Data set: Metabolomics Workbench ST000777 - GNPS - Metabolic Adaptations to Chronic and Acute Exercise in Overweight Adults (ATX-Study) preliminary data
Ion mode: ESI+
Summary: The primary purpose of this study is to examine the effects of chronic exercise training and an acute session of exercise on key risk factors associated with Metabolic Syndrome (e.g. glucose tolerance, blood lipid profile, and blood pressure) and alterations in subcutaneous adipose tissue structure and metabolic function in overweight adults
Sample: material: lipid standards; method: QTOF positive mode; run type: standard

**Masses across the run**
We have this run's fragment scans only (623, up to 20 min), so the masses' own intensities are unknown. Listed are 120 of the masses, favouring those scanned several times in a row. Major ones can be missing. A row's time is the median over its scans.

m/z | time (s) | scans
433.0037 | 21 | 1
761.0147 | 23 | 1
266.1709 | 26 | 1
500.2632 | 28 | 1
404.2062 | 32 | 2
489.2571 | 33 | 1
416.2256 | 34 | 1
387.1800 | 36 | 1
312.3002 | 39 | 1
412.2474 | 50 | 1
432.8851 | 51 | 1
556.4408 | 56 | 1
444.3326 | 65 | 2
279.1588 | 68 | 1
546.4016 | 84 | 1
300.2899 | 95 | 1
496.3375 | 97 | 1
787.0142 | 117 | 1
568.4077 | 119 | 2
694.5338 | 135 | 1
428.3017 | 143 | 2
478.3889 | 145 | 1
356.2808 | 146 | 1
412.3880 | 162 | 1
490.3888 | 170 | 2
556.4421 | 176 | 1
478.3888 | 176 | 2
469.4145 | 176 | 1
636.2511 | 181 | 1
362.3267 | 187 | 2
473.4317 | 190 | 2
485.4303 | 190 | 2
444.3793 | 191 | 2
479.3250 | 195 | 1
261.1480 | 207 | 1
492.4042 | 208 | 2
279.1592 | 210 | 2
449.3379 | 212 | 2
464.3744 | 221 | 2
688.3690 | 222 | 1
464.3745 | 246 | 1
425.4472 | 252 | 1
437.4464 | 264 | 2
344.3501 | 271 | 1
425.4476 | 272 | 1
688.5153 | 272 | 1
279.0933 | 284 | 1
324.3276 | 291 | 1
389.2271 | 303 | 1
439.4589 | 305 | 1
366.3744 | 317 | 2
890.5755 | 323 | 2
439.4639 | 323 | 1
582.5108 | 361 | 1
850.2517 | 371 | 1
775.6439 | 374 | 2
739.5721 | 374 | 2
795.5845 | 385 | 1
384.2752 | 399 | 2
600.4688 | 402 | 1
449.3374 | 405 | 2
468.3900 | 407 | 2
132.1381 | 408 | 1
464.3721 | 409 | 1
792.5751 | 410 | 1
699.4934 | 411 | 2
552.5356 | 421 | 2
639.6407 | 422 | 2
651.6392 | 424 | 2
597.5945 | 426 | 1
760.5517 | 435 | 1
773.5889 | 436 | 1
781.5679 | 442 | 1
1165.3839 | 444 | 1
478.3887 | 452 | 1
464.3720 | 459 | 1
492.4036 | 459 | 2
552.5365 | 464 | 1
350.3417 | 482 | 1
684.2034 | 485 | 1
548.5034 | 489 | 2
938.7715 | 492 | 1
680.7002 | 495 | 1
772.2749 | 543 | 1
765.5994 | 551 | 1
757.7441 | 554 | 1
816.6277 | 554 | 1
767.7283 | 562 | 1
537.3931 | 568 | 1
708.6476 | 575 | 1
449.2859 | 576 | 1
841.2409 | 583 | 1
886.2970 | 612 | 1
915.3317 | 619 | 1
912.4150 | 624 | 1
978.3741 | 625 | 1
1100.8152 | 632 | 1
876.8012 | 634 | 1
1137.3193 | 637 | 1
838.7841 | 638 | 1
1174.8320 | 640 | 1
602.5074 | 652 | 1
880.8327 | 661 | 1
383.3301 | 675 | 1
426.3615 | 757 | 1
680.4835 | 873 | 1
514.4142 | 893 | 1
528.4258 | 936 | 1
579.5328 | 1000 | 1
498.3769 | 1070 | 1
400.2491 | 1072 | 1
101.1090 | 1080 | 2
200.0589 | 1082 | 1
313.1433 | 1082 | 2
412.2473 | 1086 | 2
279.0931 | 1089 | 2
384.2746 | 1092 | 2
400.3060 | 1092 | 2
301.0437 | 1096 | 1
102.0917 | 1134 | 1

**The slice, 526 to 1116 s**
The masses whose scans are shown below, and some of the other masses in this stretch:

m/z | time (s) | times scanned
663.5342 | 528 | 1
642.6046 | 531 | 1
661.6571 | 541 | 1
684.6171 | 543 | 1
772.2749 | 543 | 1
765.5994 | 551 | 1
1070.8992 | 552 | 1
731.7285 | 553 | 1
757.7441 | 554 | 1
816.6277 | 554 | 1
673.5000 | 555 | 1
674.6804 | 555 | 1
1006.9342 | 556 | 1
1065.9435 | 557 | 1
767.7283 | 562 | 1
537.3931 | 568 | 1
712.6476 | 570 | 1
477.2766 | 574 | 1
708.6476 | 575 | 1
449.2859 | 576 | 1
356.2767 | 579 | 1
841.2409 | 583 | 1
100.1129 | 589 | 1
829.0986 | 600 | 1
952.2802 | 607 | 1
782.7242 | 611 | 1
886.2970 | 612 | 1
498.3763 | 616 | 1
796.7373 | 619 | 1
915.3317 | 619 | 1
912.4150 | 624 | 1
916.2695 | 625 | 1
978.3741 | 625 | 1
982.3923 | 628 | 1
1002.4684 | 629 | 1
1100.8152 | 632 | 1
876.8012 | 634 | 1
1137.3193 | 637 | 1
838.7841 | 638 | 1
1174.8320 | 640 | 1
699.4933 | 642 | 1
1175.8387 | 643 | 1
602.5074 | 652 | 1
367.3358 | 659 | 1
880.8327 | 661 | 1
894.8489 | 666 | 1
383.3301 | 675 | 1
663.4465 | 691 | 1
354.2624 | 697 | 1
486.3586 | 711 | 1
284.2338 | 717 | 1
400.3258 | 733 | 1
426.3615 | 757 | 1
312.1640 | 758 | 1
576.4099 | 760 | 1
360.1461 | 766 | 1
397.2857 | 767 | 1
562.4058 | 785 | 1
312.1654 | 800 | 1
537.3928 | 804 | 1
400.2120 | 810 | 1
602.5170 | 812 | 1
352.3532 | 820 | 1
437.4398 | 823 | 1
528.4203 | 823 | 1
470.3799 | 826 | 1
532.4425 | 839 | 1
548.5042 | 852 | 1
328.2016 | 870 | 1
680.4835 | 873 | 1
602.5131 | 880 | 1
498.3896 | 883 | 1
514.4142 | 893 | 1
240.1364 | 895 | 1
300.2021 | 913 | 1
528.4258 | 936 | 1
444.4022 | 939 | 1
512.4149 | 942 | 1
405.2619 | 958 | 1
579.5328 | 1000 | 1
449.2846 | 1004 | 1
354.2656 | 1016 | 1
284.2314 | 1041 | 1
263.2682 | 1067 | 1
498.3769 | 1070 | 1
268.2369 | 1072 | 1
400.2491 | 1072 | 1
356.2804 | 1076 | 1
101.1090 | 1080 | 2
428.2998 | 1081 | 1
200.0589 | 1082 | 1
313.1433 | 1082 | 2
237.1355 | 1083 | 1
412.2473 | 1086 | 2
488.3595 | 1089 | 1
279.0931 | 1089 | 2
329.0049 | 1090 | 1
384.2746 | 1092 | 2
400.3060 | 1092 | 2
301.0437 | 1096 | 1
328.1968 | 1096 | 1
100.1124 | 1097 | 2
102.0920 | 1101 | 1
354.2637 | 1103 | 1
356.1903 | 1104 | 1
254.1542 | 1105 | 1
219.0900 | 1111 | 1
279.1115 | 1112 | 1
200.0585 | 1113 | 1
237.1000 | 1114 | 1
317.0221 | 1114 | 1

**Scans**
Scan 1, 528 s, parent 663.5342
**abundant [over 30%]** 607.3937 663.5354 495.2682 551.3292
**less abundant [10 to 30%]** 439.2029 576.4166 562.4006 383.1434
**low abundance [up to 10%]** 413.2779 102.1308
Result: Ion formula C39H76KO5+; adduct and structure open. Another ion of the same compound would help confirm this.

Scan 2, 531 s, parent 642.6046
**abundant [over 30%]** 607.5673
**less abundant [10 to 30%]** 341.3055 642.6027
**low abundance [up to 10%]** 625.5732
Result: Tentative composition C39H80NO5+.
Annotated peaks:
  642.6027 = precursor
  607.5673 = C39H75O4+
  341.3055 = C21H41O3+

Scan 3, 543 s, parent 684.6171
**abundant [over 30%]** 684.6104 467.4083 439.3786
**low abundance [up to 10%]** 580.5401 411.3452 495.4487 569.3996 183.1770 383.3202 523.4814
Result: Lipid: TG 38:0 (C41H78O6, [M+NH4]+).
Annotated peaks:
  684.6104 = precursor
  467.4083 = C29H55O4+
  439.3786 = C27H51O4+
  411.3452 = C25H47O4+

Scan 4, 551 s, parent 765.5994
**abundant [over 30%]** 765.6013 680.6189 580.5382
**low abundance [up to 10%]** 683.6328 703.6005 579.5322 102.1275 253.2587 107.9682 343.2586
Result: Tentative composition C47H82NaO6+. Another ion of the same compound would help confirm this.

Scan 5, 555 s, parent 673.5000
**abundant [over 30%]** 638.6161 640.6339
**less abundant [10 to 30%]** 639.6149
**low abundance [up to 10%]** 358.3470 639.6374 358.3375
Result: Likely inorganic or metal-containing ion. Estimated probability 0.80.

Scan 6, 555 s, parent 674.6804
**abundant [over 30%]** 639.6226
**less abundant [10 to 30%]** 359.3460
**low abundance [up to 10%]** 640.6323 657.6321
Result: Likely inorganic or metal-containing ion. Estimated probability 0.80.

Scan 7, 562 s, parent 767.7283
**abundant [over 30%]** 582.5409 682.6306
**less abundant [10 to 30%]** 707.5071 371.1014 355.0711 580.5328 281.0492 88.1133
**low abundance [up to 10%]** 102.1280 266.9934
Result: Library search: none. No confident formula. By mass alone: 102.1280 C6H16N+, 88.1133 C5H14N+.

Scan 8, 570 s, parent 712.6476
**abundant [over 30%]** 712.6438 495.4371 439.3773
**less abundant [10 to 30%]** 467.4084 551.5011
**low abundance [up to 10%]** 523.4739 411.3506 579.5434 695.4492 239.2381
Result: Lipid: TG 40:0 (C43H82O6, [M+NH4]+).
Annotated peaks:
  712.6438 = precursor
  551.5011 = C35H67O4+
  523.4739 = C33H63O4+
  467.4084 = C29H55O4+
  439.3773 = C27H51O4+

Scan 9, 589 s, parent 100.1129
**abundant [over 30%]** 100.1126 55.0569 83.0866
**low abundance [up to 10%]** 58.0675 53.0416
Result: Ion formula C6H14N+; adduct and structure open.

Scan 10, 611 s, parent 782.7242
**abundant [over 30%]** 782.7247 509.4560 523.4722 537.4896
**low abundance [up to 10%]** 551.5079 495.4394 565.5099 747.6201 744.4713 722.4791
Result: Lipid: TG 45:0 (C48H92O6, [M+NH4]+).
Annotated peaks:
  782.7247 = precursor
  537.4896 = C34H65O4+
  523.4722 = C33H63O4+
  509.4560 = C32H61O4+
  495.4394 = C31H59O4+

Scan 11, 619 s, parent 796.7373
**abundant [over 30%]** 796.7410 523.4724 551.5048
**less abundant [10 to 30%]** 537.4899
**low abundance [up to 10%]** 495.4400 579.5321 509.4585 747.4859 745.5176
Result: triacylglycerol; TG 46:0; C49H94O6; [M+NH4]+.
Annotated peaks:
  796.7410 = precursor
  579.5321 = C37H71O4+
  551.5048 = C35H67O4+
  537.4899 = C34H65O4+
  523.4724 = C33H63O4+
  509.4585 = C32H61O4+
  495.4400 = C31H59O4+

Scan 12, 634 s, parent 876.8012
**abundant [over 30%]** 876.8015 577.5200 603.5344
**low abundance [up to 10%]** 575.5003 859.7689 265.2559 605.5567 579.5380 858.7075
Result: [M+NH4]+ of TG 52:2, C55H102O6 (rule-based lipid annotation).
Annotated peaks:
  876.8015 = precursor
  603.5344 = C39H71O4+
  577.5200 = C37H69O4+
  575.5003 = C37H67O4+

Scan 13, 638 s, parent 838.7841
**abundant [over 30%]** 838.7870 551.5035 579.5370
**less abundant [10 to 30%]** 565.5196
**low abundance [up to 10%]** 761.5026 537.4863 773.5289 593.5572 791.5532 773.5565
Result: [M+NH4]+ of TG 49:0, C52H100O6 (rule-based lipid annotation).
Annotated peaks:
  838.7870 = precursor
  579.5370 = C37H71O4+
  565.5196 = C36H69O4+
  551.5035 = C35H67O4+
  537.4863 = C34H65O4+

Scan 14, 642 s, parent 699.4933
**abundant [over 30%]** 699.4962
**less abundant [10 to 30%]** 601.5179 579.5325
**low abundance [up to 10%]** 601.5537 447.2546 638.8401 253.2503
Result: Ion C37H73NaO8P+, likely [M+Na]+ of C37H73O8P; structure open. Estimated probability 0.80. Likely class: Glycerophospholipids.
Annotated peaks:
  699.4962 = precursor
  601.5179 = C37H70NaO4+
  579.5325 = C35H72NaO4+

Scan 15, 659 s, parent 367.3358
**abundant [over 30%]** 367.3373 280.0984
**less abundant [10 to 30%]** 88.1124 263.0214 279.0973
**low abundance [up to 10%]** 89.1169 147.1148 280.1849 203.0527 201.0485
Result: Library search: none. No confident formula. By mass alone: 88.1124 C5H14N+.

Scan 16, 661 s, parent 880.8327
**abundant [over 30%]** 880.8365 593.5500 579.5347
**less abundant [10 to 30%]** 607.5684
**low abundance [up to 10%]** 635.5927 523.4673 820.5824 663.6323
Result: Level 3: TG 52:0 | C55H106O6 | [M+NH4]+.
Annotated peaks:
  880.8365 = precursor
  607.5684 = C39H75O4+
  593.5500 = C38H73O4+
  579.5347 = C37H71O4+

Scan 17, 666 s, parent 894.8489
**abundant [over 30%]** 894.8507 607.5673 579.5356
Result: Ion C56H112NO6+, likely [M+NH4]+ of C56H108O6; structure open. Estimated probability 0.99. Likely class: Glycerolipids.
Annotated peaks:
  894.8507 = precursor
  607.5673 = C39H75O4+
  579.5356 = C37H71O4+

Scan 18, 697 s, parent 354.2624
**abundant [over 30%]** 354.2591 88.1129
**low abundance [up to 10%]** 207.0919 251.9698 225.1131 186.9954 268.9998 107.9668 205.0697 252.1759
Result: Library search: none. Formula candidates: C20H36NO4+, score 0.19. By mass alone: 88.1129 C5H14N+.

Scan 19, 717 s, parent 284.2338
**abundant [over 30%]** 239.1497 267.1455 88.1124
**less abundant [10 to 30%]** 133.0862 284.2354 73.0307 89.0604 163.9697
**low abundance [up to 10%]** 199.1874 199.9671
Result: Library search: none. No confident formula. By mass alone: 89.0604 C4H9O2+, 88.1124 C5H14N+.

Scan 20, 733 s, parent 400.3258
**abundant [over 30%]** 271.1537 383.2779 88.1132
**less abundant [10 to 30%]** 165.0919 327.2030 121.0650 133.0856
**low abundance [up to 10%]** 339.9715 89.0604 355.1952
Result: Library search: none. No confident formula. By mass alone: 89.0604 C4H9O2+, 88.1132 C5H14N+.

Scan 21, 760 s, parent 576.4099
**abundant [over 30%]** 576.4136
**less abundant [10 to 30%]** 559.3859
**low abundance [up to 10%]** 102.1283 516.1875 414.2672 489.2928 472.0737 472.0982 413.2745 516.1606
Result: Tentative composition C30H58NO9+. The call may need more than this one scan. Estimated probability 0.54.
Annotated peaks:
  576.4136 = precursor
  559.3859 = C30H55O9+
  413.2745 = C19H41O9+

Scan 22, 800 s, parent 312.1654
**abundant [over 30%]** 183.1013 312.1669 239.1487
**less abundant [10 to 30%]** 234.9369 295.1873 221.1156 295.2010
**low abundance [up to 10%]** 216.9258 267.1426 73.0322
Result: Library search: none. Formula candidates: C12H26NO8+, score 0.44.

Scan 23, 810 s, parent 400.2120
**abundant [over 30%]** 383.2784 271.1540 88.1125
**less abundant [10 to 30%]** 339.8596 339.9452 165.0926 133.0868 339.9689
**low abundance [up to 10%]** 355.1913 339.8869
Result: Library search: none. No confident formula. By mass alone: 133.0868 C6H13O3+, 88.1125 C5H14N+.

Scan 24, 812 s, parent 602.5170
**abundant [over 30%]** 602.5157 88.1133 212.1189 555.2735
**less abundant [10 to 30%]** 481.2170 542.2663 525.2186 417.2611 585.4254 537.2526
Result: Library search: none. No confident formula. By mass alone: 88.1133 C5H14N+.

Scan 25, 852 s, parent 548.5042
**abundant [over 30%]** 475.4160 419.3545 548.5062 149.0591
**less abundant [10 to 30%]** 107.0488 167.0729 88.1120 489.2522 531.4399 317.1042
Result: Tentative composition C35H66NO3+. Estimated probability 0.74.
Annotated peaks:
  548.5062 = precursor
  475.4160 = C31H55O3+
  419.3545 = C27H47O3+
  149.0591 = C9H9O2+
  107.0488 = C7H7O+

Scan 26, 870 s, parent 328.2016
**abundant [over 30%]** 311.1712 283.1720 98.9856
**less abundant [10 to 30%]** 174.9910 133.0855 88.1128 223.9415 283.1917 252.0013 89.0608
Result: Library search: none. No confident formula. By mass alone: 89.0608 C4H9O2+, 88.1128 C5H14N+.

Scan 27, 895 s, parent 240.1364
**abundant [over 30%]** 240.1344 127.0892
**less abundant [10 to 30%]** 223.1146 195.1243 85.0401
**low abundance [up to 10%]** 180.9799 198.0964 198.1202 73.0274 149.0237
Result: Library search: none. No confident formula. By mass alone: 85.0401 C3H5N2O+.

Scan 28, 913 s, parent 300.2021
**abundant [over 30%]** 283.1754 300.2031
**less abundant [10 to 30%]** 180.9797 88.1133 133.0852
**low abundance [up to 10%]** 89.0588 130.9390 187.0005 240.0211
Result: Likely Hexaethylene glycol, OCCOCCOCCOCCOCCOCCO or a close isomer (C12H26O7, [M+NH4]+). Estimated probability 0.78. Likely class: Organooxygen compounds.
Annotated peaks:
  300.2031 = precursor
  283.1754 = C12H27O7+
  133.0852 = C6H13O3+
  89.0588 = C4H9O2+
Possible structures for C12H26O7 [M+NH4]+ (probability):
  Hexaethylene glycol, OCCOCCOCCOCCOCCOCCO: 0.45
  none of these: 0.55

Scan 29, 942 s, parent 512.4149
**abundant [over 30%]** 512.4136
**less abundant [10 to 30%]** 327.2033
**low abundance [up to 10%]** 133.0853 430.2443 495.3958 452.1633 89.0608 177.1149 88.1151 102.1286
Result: Ion C26H58NO8+, likely [M+NH4]+ of C26H54O8; structure open. Estimated probability 0.95. Likely class: Organooxygen compounds.
Annotated peaks:
  512.4136 = precursor
  327.2033 = C14H31O8+
  177.1149 = C11H15NO+•
  133.0853 = C6H13O3+
  89.0608 = C4H9O2+
Possible structures for C26H54O8 [M+NH4]+ (probability):
  Dodecylheptaglycol, CCCCCCCCCCCCOCCOCCOCCOCCOCCOCCOCCO: 0.14
  CCCCCCCCCCC(C)OCCOCCOCCOCCOCCOCCOCCO (in silico): 0.07
  CCCCCCCC(CCCC)OCCOCCOCCOCCOCCOCCOCCO: 0.06
  none of these: 0.73

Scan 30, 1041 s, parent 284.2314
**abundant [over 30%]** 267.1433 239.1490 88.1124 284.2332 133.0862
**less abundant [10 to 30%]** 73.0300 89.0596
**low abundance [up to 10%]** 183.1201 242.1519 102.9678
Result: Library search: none. No confident formula. By mass alone: 89.0596 C4H9O2+, 88.1124 C5H14N+.

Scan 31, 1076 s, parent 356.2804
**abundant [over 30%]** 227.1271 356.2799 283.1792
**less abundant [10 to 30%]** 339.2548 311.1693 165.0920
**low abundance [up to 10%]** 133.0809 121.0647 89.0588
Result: Ion formula C20H38NO4+; adduct and structure open. Estimated probability 0.91.
Annotated peaks:
  356.2799 = precursor
  339.2548 = C20H35O4+
  227.1271 = C12H19O4+
  165.0920 = C10H13O2+
  121.0647 = C8H9O+

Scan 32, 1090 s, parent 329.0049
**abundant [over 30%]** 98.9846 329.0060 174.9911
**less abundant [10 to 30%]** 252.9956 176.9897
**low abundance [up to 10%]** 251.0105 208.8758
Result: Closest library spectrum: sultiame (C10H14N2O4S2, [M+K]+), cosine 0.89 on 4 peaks; too weak to name it. Formula candidates: C6H11N4O8P2+, score 0.14.

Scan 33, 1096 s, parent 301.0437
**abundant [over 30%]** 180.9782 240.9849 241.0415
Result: Likely inorganic or metal-containing ion. Estimated probability 0.80.

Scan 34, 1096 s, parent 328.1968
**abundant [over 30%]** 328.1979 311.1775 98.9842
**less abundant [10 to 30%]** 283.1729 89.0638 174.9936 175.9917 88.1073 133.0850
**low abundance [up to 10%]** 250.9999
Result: Tentative composition C13H30NO8+. This scan alone may not settle the call.

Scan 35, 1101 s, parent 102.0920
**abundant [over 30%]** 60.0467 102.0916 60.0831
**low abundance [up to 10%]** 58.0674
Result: Tentative composition C5H12NO+.

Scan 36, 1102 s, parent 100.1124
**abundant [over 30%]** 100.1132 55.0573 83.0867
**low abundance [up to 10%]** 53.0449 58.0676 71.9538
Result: Ion formula C6H14N+; adduct and structure open.

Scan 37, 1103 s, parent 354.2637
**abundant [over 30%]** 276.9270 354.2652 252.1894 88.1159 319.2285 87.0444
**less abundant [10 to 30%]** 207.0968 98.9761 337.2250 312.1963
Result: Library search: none. No confident formula. Losses from the precursor: H2O + NH3 to 319.2285. By mass alone: 87.0444 C4H7O2+.

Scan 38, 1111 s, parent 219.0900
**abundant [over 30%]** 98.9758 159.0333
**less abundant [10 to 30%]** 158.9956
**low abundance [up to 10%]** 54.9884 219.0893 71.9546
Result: Likely metal adduct ion. Estimated probability 0.71.

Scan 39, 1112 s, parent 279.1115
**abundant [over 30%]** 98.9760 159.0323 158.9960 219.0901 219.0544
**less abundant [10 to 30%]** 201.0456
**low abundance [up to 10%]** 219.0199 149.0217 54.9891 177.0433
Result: Likely metal adduct ion. Estimated probability 0.79.

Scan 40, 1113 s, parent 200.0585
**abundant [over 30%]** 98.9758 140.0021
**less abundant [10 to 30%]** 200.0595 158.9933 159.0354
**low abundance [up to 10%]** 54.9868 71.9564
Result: Probably not a sample metabolite as such: calcium adduct ion, CaC7H14NO3+. Estimated probability 0.58.

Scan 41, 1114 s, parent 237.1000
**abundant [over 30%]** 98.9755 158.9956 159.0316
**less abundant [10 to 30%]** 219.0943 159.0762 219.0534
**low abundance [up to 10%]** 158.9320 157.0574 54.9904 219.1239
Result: Probably not a sample metabolite as such: calcium adduct ion, CaC9H20NO2Na+. Estimated probability 0.69.

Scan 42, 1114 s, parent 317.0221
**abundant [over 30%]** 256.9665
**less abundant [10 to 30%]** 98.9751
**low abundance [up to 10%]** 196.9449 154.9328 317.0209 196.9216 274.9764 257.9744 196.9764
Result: Likely inorganic or metal-containing ion. Estimated probability 0.80.

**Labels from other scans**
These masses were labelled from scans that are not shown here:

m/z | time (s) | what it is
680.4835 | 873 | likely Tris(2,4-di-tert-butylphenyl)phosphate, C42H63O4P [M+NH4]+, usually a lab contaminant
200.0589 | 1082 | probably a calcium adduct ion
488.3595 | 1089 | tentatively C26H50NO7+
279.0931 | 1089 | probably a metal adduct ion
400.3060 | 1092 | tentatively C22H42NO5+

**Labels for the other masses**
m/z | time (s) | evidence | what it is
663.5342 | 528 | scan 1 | probably C39H76KO5+
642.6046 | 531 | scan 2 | tentatively C39H80NO5+
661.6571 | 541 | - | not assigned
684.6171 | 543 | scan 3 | TG 38:0, C41H78O6 [M+NH4]+
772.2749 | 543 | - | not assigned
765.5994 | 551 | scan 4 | tentatively C47H82NaO6+
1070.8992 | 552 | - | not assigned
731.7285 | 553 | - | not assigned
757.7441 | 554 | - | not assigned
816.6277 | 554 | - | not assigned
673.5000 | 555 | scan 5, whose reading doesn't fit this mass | not assigned
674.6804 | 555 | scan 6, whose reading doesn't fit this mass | not assigned
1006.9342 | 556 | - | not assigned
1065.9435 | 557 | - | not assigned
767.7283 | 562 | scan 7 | not assigned
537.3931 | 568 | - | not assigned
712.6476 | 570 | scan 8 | TG 40:0, C43H82O6 [M+NH4]+
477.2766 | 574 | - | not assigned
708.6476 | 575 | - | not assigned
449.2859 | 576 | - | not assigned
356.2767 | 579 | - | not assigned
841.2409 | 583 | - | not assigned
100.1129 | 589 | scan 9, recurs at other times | probably C6H14N+ (perhaps background, or a peak's tail)
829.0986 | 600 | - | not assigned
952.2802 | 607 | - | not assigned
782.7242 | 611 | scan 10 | TG 45:0, C48H92O6 [M+NH4]+
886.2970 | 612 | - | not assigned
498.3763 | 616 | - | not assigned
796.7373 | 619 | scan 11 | TG 46:0, C49H94O6 [M+NH4]+
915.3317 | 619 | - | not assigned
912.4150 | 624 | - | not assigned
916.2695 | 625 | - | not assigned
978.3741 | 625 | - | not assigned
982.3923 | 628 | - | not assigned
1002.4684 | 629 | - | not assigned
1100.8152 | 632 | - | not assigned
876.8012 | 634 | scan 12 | TG 52:2, C55H102O6 [M+NH4]+
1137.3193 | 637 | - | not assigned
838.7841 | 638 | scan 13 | TG 49:0, C52H100O6 [M+NH4]+
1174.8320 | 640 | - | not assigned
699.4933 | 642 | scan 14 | probably C37H73O8P [M+Na]+
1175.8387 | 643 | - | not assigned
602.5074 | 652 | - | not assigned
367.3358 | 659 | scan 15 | not assigned
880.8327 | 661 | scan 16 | TG 52:0, C55H106O6 [M+NH4]+
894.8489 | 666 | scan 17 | probably C56H108O6 [M+NH4]+
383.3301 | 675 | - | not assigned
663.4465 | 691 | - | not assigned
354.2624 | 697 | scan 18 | not assigned
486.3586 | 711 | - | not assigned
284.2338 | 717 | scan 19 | not assigned
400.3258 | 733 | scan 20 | not assigned
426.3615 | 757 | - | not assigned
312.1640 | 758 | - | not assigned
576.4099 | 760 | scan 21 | tentatively C30H58NO9+
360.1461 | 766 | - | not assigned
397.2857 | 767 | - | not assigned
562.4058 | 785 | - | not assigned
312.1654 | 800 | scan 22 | not assigned
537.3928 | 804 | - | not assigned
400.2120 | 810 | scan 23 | not assigned
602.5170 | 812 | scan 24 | not assigned
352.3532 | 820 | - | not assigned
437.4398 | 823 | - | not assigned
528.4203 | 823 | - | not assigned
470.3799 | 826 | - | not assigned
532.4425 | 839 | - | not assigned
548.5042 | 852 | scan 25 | tentatively C35H66NO3+
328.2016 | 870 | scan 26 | not assigned
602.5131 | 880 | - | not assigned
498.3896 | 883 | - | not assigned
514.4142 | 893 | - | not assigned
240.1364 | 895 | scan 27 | not assigned
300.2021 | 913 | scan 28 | likely Hexaethylene glycol or an isomer, C12H26O7 [M+NH4]+, usually a lab contaminant
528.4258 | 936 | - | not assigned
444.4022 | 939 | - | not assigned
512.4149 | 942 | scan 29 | probably C26H54O8 [M+NH4]+
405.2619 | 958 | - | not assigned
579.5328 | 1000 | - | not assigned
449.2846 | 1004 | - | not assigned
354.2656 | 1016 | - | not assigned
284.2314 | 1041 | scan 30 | not assigned
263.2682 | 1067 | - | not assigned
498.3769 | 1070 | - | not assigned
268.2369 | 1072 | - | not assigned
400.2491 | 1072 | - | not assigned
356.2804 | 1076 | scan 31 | C20H38NO4+
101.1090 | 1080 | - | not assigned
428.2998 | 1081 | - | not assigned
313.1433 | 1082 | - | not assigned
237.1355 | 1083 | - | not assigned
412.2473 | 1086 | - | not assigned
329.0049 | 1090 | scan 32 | not assigned
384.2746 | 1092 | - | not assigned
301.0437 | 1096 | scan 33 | probably an inorganic or metal-containing ion
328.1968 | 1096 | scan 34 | tentatively C13H30NO8+
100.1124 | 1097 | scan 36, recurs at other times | probably C6H14N+ (perhaps background, or a peak's tail)
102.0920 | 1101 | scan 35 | tentatively C5H12NO+
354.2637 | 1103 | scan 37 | not assigned
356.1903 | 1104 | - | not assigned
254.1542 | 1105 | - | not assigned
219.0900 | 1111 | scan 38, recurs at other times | probably a metal adduct ion (perhaps background, or a peak's tail)
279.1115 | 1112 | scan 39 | probably a metal adduct ion
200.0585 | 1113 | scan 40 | probably a calcium adduct ion
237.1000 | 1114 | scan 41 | probably a calcium adduct ion
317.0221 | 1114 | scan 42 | probably an inorganic or metal-containing ion